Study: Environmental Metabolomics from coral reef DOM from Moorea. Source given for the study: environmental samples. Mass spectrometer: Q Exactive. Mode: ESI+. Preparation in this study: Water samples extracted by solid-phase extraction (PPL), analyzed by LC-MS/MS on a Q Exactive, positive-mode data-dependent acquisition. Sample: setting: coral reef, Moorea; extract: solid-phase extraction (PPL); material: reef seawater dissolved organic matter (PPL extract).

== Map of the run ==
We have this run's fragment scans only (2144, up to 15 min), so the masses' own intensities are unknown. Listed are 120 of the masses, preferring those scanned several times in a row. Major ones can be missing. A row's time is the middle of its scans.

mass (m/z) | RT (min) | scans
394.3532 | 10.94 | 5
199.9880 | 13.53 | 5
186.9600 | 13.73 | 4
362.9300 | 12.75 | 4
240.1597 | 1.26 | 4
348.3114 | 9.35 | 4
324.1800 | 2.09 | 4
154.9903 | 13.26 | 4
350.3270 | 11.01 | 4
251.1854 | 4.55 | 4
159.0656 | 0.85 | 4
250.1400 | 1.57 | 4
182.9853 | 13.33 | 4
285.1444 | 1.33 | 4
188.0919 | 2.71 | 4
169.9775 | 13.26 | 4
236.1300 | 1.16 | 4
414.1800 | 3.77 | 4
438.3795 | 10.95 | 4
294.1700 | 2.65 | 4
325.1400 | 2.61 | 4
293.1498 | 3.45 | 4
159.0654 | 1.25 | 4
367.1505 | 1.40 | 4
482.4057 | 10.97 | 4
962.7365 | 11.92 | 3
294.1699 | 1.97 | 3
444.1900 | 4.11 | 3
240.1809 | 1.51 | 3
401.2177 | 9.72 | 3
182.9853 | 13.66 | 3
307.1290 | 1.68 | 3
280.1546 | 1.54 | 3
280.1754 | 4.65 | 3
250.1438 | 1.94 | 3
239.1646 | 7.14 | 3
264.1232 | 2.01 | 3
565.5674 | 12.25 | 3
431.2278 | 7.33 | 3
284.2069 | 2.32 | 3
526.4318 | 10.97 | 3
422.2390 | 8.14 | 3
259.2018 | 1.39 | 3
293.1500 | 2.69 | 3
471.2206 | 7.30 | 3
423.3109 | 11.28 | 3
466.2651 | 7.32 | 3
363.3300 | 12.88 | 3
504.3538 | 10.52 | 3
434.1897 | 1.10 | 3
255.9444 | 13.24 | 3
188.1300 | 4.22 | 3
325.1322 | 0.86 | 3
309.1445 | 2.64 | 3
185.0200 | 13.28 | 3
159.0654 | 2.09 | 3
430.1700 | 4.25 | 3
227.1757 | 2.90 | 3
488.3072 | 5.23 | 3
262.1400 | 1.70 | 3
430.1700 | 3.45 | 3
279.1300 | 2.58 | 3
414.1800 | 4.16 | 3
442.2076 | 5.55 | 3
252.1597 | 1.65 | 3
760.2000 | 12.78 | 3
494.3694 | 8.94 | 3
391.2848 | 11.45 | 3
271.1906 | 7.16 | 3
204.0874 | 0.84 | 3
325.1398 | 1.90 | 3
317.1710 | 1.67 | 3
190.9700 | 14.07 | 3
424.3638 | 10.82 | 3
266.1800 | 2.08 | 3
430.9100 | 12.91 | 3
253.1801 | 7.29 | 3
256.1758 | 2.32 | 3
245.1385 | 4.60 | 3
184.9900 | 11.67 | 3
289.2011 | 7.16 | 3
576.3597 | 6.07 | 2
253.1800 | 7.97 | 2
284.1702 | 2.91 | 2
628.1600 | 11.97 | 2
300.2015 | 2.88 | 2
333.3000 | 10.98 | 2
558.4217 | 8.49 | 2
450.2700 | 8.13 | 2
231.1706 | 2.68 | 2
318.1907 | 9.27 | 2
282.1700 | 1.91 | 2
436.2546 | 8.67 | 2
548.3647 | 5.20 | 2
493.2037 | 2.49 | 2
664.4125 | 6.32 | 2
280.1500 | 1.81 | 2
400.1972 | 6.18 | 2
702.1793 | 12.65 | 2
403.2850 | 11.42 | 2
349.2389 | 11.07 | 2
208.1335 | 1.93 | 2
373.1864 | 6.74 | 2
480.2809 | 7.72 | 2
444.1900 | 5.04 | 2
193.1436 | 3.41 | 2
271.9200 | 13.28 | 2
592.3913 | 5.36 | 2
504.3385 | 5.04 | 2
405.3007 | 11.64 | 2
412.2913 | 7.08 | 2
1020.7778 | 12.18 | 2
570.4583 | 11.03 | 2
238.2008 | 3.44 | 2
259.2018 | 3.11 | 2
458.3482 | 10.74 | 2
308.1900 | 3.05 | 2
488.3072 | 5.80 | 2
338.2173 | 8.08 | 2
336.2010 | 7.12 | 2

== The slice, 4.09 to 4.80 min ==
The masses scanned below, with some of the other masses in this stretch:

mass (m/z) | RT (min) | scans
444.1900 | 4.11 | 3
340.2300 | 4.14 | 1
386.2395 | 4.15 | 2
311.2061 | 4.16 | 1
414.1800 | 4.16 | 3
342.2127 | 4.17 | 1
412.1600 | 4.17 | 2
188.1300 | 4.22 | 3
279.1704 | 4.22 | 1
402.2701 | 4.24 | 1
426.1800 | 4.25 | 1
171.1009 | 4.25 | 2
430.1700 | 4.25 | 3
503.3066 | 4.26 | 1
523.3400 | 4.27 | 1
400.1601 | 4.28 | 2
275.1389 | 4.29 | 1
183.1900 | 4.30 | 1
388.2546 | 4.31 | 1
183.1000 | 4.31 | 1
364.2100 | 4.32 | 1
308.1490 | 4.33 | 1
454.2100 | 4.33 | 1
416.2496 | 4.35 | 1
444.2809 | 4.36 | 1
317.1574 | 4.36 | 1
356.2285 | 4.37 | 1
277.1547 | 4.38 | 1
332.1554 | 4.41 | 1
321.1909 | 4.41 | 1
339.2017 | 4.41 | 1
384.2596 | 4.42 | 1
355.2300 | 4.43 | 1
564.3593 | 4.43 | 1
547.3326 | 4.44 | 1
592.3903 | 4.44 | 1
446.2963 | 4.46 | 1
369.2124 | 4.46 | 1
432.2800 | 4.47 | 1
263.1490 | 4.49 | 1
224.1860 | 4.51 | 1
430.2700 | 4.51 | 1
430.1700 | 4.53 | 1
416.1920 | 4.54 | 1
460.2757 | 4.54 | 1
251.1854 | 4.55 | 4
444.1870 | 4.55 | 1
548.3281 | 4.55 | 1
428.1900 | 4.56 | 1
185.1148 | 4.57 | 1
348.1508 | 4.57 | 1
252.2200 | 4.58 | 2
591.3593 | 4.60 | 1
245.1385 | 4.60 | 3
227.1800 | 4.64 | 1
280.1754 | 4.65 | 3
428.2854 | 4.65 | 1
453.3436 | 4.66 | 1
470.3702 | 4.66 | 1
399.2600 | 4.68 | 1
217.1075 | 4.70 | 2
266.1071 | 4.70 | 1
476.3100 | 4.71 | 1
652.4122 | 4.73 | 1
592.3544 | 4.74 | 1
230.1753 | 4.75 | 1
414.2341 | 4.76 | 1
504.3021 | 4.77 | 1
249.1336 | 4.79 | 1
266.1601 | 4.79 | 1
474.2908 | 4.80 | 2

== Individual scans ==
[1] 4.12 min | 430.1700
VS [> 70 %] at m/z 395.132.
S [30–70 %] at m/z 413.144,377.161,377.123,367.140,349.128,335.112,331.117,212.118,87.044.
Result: C19H28NO10+; most likely C19H24O10 as [M+NH4]+. No structure assigned. (p = 0.95).
Assigned peaks: 413.144 C19H25O10+ loss of NH3; 377.123 C19H21O8+ loss of 2 H2O + NH3; 367.140 C18H23O8+ loss of CH5NO2; 349.128 C18H21O7+; 335.112 C17H19O7+; 331.117 C18H19O6+; 87.044 C4H7O2+

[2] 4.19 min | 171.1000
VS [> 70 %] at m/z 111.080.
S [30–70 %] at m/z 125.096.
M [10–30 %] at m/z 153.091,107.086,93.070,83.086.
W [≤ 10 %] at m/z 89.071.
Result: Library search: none. No confident formula. By mass alone: 125.096 C8H13O+, 111.080 C7H11O+, 107.086 C8H11+, 93.070 C7H9+, 83.086 C6H11+.

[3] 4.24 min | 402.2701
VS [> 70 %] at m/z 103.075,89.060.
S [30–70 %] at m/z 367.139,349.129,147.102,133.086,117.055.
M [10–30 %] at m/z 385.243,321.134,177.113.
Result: Tentatively COCCOCCOCCOCCOCCOCCOCCOCCO or a related isomer (C17H36O9, [M+NH4]+). (p = 0.52).
Candidates for C17H36O9 [M+NH4]+, with the chance of each: COCCOCCOCCOCCOCCOCCOCCOCCO: 0.35; something else: 0.65
Assigned peaks: 385.243 C17H37O9+ loss of NH3; 177.113 C8H17O4+; 147.102 C7H15O3+; 133.086 C6H13O3+; 117.055 C5H9O3+; 103.075 C5H11O2+; 89.060 C4H9O2+

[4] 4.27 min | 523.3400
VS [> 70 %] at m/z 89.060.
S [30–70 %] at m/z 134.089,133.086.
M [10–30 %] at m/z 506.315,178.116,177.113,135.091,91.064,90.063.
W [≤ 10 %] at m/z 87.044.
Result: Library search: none. No confident formula. By mass alone: 133.086 C6H13O3+, 89.060 C4H9O2+, 87.044 C4H7O2+. Commonly read as 133.086 (polyethylene glycol unit), 89.060 (polyethylene glycol unit), though other structures fit.

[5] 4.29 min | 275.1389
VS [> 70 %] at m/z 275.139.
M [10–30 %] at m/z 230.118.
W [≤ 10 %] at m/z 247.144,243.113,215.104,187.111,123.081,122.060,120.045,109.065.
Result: The ion is C15H19N2O3+. A better scan would help confirm this. (p = 0.94).
Assigned peaks: 275.139 precursor; 247.144 C14H19N2O2+ loss of CO; 243.113 C14H15N2O2+ loss of CH4O; 230.118 C14H16NO2+ loss of CH3NO; 187.111 C13H15O+ loss of C2H4N2O2; 123.081 C8H11O+ loss of C7H8N2O2; 122.060 C7H8NO+ loss of C8H11NO2; 120.045 C7H6NO+ loss of C8H13NO2; 109.065 C7H9O+ loss of C8H10N2O2

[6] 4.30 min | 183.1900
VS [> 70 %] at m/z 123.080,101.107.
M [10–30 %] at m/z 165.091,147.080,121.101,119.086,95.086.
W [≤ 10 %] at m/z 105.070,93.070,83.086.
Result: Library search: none. No confident formula.

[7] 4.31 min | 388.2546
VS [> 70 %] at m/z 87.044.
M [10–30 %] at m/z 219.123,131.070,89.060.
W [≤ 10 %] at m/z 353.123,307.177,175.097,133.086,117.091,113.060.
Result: Tentatively Octaethylene glycol, OCCOCCOCCOCCOCCOCCOCCOCCO (C16H34O9, [M+NH4]+). (p = 0.55).
Candidates for C16H34O9 [M+NH4]+, with the chance of each: Octaethylene glycol, OCCOCCOCCOCCOCCOCCOCCOCCO: 0.55; something else: 0.45
Assigned peaks: 175.097 C8H15O4+; 133.086 C6H13O3+; 131.070 C6H11O3+; 113.060 C6H9O2+; 89.060 C4H9O2+; 87.044 C4H7O2+

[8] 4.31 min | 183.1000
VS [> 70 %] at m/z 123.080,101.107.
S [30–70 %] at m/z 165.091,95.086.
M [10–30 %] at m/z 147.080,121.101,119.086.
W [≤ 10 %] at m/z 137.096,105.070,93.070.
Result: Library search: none. No confident formula. By mass alone: 123.080 C8H11O+, 121.101 C9H13+, 119.086 C9H11+, 101.107 C5H13N2+, 95.086 C7H11+, 93.070 C7H9+.

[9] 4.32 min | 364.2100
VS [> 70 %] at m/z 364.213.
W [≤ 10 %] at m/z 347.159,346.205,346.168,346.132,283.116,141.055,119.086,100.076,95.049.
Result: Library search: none. No confident formula. By mass alone: 141.055 C7H9O3+, 119.086 C9H11+, 100.076 C5H10NO+, 95.049 C6H7O+.

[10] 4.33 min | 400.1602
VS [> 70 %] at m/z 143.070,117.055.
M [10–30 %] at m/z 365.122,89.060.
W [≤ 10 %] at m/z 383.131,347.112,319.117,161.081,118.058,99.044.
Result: C18H26NO9+; most likely C18H22O9 as [M+NH4]+. No structure assigned. (p = 0.87).
Assigned peaks: 365.122 C18H21O8+ loss of H2O + NH3; 347.112 C18H19O7+ loss of 2 H2O + NH3; 319.117 C17H19O6+; 161.081 C7H13O4+; 143.070 C7H11O3+; 117.055 C5H9O3+; 99.044 C5H7O2+; 89.060 C4H9O2+

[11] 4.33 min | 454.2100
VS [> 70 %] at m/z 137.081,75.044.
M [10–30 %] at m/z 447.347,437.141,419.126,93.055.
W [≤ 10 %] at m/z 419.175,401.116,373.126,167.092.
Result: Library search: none. No confident formula. By mass alone: 167.092 C6H15O5+, 137.081 C5H13O4+, 93.055 C3H9O3+, 75.044 C3H7O2+.

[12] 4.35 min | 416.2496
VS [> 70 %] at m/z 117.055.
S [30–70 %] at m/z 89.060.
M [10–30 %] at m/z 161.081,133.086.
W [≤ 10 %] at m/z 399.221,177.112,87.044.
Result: Tentatively COC(=O)COCCOCCOCCOCCOCCOCCOCCO or a related isomer (C17H34O10, [M+NH4]+). (p = 0.52). Class: Carboxylic acids and derivatives.
Candidates for C17H34O10 [M+NH4]+, with the chance of each: COC(=O)COCCOCCOCCOCCOCCOCCOCCO: 0.38; something else: 0.62
Assigned peaks: 177.112 C8H17O4+; 161.081 C7H13O4+; 133.086 C6H13O3+; 117.055 C5H9O3+; 89.060 C4H9O2+

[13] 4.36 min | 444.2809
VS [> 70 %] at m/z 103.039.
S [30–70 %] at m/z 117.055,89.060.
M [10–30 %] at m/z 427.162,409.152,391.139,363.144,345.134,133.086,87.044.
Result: Best ion formula, uncertain: C19H42NO10+. (p = 0.57).
Assigned peaks: 133.086 C6H13O3+; 117.055 C5H9O3+; 103.039 C4H7O3+; 89.060 C4H9O2+; 87.044 C4H7O2+

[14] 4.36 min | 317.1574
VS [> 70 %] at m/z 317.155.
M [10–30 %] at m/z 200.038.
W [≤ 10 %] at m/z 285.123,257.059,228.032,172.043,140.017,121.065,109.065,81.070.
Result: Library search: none. No confident formula. By mass alone: 121.065 C8H9O+, 109.065 C7H9O+, 81.070 C6H9+.

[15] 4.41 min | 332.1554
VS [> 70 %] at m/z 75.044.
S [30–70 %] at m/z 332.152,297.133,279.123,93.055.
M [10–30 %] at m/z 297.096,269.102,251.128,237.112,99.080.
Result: C11H26NO10+; most likely C11H22O10 as [M+NH4]+. No structure assigned.

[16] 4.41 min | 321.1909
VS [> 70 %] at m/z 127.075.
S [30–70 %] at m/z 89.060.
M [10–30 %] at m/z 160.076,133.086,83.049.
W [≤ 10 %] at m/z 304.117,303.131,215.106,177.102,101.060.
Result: Best ion formula, uncertain: C15H29O7+. (p = 0.68).
Candidates for C15H28O7 [M+H]+, with the chance of each: CC=C(C)C(=O)OCCOCCOCCOCCOCCO: 0.07; CC(C)=CC(=O)OCCOCCOCCOCCOCCO: 0.04; 1,4,7,10,13,16-hexaoxacyclohenicosan-17-one, O=C1CCCCOCCOCCOCCOCCOCCO1: 0.03; something else: 0.86
Assigned peaks: 133.086 C6H13O3+ loss of C9H16O4; 127.075 C7H11O2+ loss of C8H18O5; 101.060 C5H9O2+; 89.060 C4H9O2+; 83.049 C5H7O+

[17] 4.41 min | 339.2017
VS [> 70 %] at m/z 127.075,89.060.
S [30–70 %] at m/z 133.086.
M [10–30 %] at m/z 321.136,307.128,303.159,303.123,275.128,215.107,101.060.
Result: Best ion formula, uncertain: C15H31O8+. May be an in-source fragment. (p = 0.72).
Assigned peaks: 133.086 C6H13O3+; 127.075 C7H11O2+; 101.060 C5H9O2+; 89.060 C4H9O2+

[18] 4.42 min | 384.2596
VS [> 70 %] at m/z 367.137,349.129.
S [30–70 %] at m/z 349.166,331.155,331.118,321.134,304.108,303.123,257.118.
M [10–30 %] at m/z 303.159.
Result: The ion is C17H38NO8+. A better scan would help confirm this. Much of the strong signal is not assigned to this ion.

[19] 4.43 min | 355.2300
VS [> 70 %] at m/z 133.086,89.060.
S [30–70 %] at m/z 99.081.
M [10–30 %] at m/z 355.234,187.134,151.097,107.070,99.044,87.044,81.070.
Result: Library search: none. No confident formula. By mass alone: 151.097 C6H15O4+, 133.086 C6H13O3+, 107.070 C4H11O3+, 99.081 C6H11O+, 99.044 C5H7O2+, 89.060 C4H9O2+, 87.044 C4H7O2+, 81.070 C6H9+. Commonly read as 133.086 (polyethylene glycol unit), 89.060 (polyethylene glycol unit), though other structures fit.

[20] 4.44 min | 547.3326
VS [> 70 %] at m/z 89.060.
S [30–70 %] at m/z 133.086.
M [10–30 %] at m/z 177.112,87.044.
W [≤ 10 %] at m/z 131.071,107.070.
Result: [M+H]+ of C24H50O13, probably dodecaethylene glycol, OCCOCCOCCOCCOCCOCCOCCOCCOCCOCCOCCOCCO. (p = 0.84). Class: Organooxygen compounds.
Candidates for C24H50O13 [M+H]+, with the chance of each: dodecaethylene glycol, OCCOCCOCCOCCOCCOCCOCCOCCOCCOCCOCCOCCO: 0.84; something else: 0.16
Assigned peaks: 177.112 C8H17O4+ (piece *CCOCCOCCOCCO); 133.086 C6H13O3+ (piece *CCOCCOCCO); 89.060 C4H9O2+ (piece *CCOCCO); 87.044 C4H7O2+

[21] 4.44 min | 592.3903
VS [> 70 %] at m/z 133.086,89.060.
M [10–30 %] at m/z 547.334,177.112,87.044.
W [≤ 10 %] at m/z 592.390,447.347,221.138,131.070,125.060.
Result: C26H58NO13+; most likely C26H54O13 as [M+NH4]+. No structure assigned. (p = 0.76). Class: Organooxygen compounds.
Candidates for C26H54O13 [M+NH4]+, with the chance of each: CCOCCOCCOCCOCCOCCOCCOCCOCCOCCOCCOCCOCCO: 0.43; OCCOCCOCCOCCOCCOCCCCOCCOCCOCCOCCOCCOCCO: 0.05; something else: 0.52
Assigned peaks: 592.390 precursor; 547.334 C24H51O13+ loss of C2H7N; 221.138 C10H21O5+; 177.112 C8H17O4+; 133.086 C6H13O3+; 131.070 C6H11O3+; 125.060 C7H9O2+; 89.060 C4H9O2+; 87.044 C4H7O2+

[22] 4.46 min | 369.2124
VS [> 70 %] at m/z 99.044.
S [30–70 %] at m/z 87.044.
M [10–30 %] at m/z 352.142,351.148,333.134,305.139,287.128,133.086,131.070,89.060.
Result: Tentatively COC(=O)CCOCCOCCOCCOCCOCCOCCO or a related isomer (C16H32O9, [M+H]+). (p = 0.50).
Candidates for C16H32O9 [M+H]+, with the chance of each: COC(=O)CCOCCOCCOCCOCCOCCOCCO: 0.27; something else: 0.73
Assigned peaks: 133.086 C6H13O3+; 131.070 C6H11O3+; 99.044 C5H7O2+; 89.060 C4H9O2+; 87.044 C4H7O2+

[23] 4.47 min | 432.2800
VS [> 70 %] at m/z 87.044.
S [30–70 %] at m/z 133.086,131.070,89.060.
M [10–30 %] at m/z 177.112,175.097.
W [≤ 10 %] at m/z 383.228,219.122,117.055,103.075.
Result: [M+NH4]+ of C18H38O10, probably Nonaethylene glycol, OCCOCCOCCOCCOCCOCCOCCOCCOCCO. (p = 0.75). Class: Organooxygen compounds.
Candidates for C18H38O10 [M+NH4]+, with the chance of each: Nonaethylene glycol, OCCOCCOCCOCCOCCOCCOCCOCCOCCO: 0.75; something else: 0.25
Assigned peaks: 383.228 C17H35O9+; 219.122 C10H19O5+; 177.112 C8H17O4+ (piece *CCOCCOCCOCCO); 175.097 C8H15O4+; 133.086 C6H13O3+ (piece *CCOCCOCCO); 131.070 C6H11O3+; 117.055 C5H9O3+; 103.075 C5H11O2+; 89.060 C4H9O2+ (piece *CCOCCO); 87.044 C4H7O2+

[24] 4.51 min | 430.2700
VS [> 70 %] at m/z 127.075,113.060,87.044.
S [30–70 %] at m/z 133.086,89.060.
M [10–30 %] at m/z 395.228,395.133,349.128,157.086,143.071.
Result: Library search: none. No confident formula. By mass alone: 157.086 C8H13O3+, 143.071 C7H11O3+, 133.086 C6H13O3+, 127.075 C7H11O2+, 113.060 C6H9O2+, 89.060 C4H9O2+, 87.044 C4H7O2+. Commonly read as 133.086 (polyethylene glycol unit), 89.060 (polyethylene glycol unit), though other structures fit.

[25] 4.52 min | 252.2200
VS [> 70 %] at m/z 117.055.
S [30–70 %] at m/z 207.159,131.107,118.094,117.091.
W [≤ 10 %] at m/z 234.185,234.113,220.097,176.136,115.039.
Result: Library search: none. No confident formula.

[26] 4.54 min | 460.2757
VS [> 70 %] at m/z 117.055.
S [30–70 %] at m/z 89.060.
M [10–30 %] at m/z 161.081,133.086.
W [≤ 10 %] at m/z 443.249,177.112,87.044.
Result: [M+NH4]+ of C19H38O11, probably COC(=O)COCCOCCOCCOCCOCCOCCOCCOCCO. (p = 0.74). Class: Carboxylic acids and derivatives.
Candidates for C19H38O11 [M+NH4]+, with the chance of each: COC(=O)COCCOCCOCCOCCOCCOCCOCCOCCO: 0.74; O=C(O)CCOCCOCCOCCOCCOCCOCCOCCOCCO: 0.05; something else: 0.21
Assigned peaks: 443.249 C19H39O11+ loss of NH3; 177.112 C8H17O4+ (piece *CCOCCOCCOCCO); 161.081 C7H13O4+; 133.086 C6H13O3+ (piece *CCOCCOCCO); 117.055 C5H9O3+; 89.060 C4H9O2+ (piece *CCOCCO)

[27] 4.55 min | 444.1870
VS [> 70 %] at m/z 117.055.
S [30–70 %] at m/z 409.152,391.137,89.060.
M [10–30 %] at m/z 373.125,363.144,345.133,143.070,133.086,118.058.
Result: C20H30NO10+; most likely C20H26O10 as [M+NH4]+. No structure assigned. A better scan would help confirm this. (p = 0.93).
Assigned peaks: 363.144 C19H23O7+; 345.133 C19H21O6+; 143.070 C7H11O3+; 133.086 C6H13O3+; 117.055 C5H9O3+; 89.060 C4H9O2+

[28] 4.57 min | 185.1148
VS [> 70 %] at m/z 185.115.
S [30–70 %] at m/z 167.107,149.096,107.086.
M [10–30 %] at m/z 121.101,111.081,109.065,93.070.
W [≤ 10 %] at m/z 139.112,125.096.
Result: The ion is C8H18NaO3+. Another ion of the same compound would help confirm this.

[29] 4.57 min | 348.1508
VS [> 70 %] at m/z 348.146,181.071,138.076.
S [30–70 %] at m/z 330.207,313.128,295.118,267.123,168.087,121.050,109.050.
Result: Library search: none. No confident formula. Losses from the precursor: C6H12O6 to 168.087. By mass alone: 121.050 C4H9O4+, 109.050 C3H9O4+.

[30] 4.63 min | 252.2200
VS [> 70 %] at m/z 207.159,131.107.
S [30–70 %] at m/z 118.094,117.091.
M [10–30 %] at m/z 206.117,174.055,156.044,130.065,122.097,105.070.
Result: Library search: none. No confident formula.

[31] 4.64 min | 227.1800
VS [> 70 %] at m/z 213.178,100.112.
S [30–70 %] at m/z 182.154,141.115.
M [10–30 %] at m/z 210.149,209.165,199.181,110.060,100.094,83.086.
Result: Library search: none. No confident formula. By mass alone: 83.086 C6H11+.

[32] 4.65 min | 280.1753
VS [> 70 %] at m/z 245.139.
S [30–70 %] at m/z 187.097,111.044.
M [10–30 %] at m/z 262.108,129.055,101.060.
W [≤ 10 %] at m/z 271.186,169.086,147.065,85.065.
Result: C12H26NO6+; most likely C12H22O6 as [M+NH4]+. No structure assigned. A better scan would help confirm this. (p = 0.86).
Candidates for C12H22O6 [M+NH4]+, with the chance of each: bis(2-hydroxypropyl) hexanedioate, CC(O)COC(=O)CCCCC(=O)OCC(C)O: 0.32; bis(1-hydroxypropan-2-yl) hexanedioate, CC(CO)OC(=O)CCCCC(=O)OC(C)CO: 0.05; bis(3-hydroxypropyl) hexanedioate, O=C(CCCCC(=O)OCCCO)OCCCO: 0.04; something else: 0.59
Assigned peaks: 245.139 C12H21O5+ loss of H2O + NH3; 187.097 C9H15O4+; 169.086 C9H13O3+; 147.065 C6H11O4+ loss of C6H15NO2; 129.055 C6H9O3+; 111.044 C6H7O2+; 101.060 C5H9O2+ loss of C7H17NO4; 85.065 C5H9O+ loss of C7H17NO5

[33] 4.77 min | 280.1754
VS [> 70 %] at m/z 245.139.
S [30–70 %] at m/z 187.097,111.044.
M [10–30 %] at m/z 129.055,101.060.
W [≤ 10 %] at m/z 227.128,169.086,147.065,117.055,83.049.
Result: Tentatively bis(2-hydroxypropyl) hexanedioate, CC(O)COC(=O)CCCCC(=O)OCC(C)O or a related isomer (C12H22O6, [M+NH4]+). (p = 0.51). Class: Fatty Acyls.
Candidates for C12H22O6 [M+NH4]+, with the chance of each: bis(2-hydroxypropyl) hexanedioate, CC(O)COC(=O)CCCCC(=O)OCC(C)O: 0.39; bis(1-hydroxypropan-2-yl) hexanedioate, CC(CO)OC(=O)CCCCC(=O)OC(C)CO: 0.07; bis(3-hydroxypropyl) hexanedioate, O=C(CCCCC(=O)OCCCO)OCCCO: 0.04; something else: 0.50
Assigned peaks: 245.139 C12H21O5+ loss of H2O + NH3; 187.097 C9H15O4+; 169.086 C9H13O3+; 147.065 C6H11O4+ loss of C6H15NO2; 129.055 C6H9O3+; 111.044 C6H7O2+; 101.060 C5H9O2+ loss of C7H17NO4; 83.049 C5H7O+

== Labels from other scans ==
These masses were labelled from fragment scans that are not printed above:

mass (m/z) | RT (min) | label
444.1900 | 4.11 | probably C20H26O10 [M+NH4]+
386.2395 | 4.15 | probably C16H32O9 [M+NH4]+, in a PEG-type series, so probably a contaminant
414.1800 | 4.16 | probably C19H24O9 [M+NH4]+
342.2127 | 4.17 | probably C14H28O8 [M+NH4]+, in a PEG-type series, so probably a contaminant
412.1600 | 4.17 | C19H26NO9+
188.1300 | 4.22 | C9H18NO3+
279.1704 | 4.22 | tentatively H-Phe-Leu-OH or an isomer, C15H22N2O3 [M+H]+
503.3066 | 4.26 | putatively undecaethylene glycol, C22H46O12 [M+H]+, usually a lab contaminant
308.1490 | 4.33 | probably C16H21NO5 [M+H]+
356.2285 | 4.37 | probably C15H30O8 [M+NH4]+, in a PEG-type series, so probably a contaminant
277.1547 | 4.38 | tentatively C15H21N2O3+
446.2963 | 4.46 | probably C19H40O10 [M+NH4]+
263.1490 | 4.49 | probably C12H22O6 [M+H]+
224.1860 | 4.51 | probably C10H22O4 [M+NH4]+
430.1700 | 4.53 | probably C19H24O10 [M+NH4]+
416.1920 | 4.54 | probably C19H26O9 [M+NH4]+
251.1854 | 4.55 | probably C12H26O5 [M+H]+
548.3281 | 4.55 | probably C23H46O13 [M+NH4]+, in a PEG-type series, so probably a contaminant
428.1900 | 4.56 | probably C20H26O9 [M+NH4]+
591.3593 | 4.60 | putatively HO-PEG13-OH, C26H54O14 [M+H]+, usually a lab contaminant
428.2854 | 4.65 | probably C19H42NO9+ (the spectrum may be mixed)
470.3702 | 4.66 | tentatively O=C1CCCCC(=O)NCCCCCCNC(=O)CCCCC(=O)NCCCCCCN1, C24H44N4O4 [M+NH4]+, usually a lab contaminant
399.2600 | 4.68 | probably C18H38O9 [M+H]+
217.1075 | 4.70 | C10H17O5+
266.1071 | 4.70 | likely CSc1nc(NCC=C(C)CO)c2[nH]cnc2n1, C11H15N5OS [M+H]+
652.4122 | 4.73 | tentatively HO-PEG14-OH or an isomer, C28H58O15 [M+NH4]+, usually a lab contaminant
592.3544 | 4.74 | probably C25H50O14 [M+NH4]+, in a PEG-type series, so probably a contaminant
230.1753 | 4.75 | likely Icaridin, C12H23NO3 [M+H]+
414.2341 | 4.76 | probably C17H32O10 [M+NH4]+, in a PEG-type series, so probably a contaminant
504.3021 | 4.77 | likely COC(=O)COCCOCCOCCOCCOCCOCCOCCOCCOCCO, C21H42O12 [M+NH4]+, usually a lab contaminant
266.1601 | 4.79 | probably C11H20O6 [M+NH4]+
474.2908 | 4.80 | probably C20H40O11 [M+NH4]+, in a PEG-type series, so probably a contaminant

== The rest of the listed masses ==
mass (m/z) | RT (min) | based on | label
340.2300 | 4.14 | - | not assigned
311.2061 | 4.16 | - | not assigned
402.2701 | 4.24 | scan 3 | tentatively COCCOCCOCCOCCOCCOCCOCCOCCO or an isomer, C17H36O9 [M+NH4]+, usually a lab contaminant
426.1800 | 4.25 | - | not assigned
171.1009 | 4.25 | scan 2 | not assigned
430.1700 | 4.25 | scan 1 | probably C19H24O10 [M+NH4]+
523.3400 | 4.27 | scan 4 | not assigned
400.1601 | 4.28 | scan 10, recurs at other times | probably C18H22O9 [M+NH4]+ (perhaps background, or a peak's tail)
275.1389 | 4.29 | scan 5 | probably C15H19N2O3+
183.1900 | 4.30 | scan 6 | not assigned
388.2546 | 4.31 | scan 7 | tentatively Octaethylene glycol, C16H34O9 [M+NH4]+, usually a lab contaminant
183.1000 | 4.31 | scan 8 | not assigned
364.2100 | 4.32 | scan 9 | not assigned
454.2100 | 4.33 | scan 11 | not assigned
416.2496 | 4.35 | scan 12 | tentatively COC(=O)COCCOCCOCCOCCOCCOCCOCCO or an isomer, C17H34O10 [M+NH4]+, usually a lab contaminant
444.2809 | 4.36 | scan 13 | tentatively C19H42NO10+, in a PEG-type series, so probably a contaminant
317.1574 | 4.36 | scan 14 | not assigned
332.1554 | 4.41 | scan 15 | probably C11H22O10 [M+NH4]+
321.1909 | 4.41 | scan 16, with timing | probably [M+H-H2O]+ of the molecule that gives 356.2285 (C15H30O8), in a PEG-type series, so probably a contaminant
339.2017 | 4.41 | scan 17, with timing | probably [M+H]+ of the molecule that gives 356.2285 (C15H30O8), in a PEG-type series, so probably a contaminant
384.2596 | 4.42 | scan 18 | probably C17H38NO8+ (the spectrum may be mixed)
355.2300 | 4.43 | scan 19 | not assigned
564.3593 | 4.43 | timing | probably [M+NH4]+ of the molecule that gives 547.3326 (likely dodecaethylene glycol), usually a lab contaminant
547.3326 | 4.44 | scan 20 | likely dodecaethylene glycol, C24H50O13 [M+H]+, usually a lab contaminant
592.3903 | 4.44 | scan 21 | probably C26H54O13 [M+NH4]+, in a PEG-type series, so probably a contaminant
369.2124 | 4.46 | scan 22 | tentatively COC(=O)CCOCCOCCOCCOCCOCCOCCO or an isomer, C16H32O9 [M+H]+, usually a lab contaminant
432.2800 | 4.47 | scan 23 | likely Nonaethylene glycol, C18H38O10 [M+NH4]+, usually a lab contaminant
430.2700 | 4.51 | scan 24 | not assigned
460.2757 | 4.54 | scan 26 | likely COC(=O)COCCOCCOCCOCCOCCOCCOCCOCCO, C19H38O11 [M+NH4]+, usually a lab contaminant
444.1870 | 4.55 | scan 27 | probably C20H26O10 [M+NH4]+
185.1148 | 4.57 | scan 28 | probably C8H18NaO3+
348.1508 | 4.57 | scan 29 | not assigned
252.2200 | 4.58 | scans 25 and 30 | not assigned
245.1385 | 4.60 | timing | probably [M+H-H2O]+ of the molecule that gives 280.1754 (tentatively bis(2-hydroxypropyl) hexanedioate or an isomer), usually a lab contaminant
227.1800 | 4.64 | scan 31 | not assigned
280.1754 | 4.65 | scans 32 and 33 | tentatively bis(2-hydroxypropyl) hexanedioate or an isomer, C12H22O6 [M+NH4]+, usually a lab contaminant
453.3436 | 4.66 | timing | probably [M+H]+ of the molecule that gives 470.3702 (tentatively O=C1CCCCC(=O)NCCCCCCNC(=O)CCCCC(=O)NCCCCCCN1), usually a lab contaminant
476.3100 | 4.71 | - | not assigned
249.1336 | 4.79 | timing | probably [M+H]+ of the molecule that gives 266.1601 (C11H20O6)

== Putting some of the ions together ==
- At 4.37 min, 3 masses probably come from one molecule, C15H30O8, in a PEG-type series, so probably a contaminant: 356.2285 [M+NH4]+, 339.2017 [M+H]+ and 321.1909 [M+H-H2O]+.
- At 4.44 min, 2 masses probably come from one molecule, likely dodecaethylene glycol (C24H50O13), usually a lab contaminant: 547.3326 [M+H]+ and 564.3593 [M+NH4]+.
- At 4.65 min, 2 masses probably come from one molecule, tentatively bis(2-hydroxypropyl) hexanedioate or an isomer (C12H22O6), usually a lab contaminant: 280.1754 [M+NH4]+ and 245.1385 [M+H-H2O]+.
- At 4.66 min, 2 masses probably come from one molecule, tentatively O=C1CCCCC(=O)NCCCCCCNC(=O)CCCCC(=O)NCCCCCCN1 (C24H44N4O4), usually a lab contaminant: 470.3702 [M+NH4]+ and 453.3436 [M+H]+.
- At 4.79 min, 2 masses probably come from one molecule, C11H20O6: 266.1601 [M+NH4]+ and 249.1336 [M+H]+.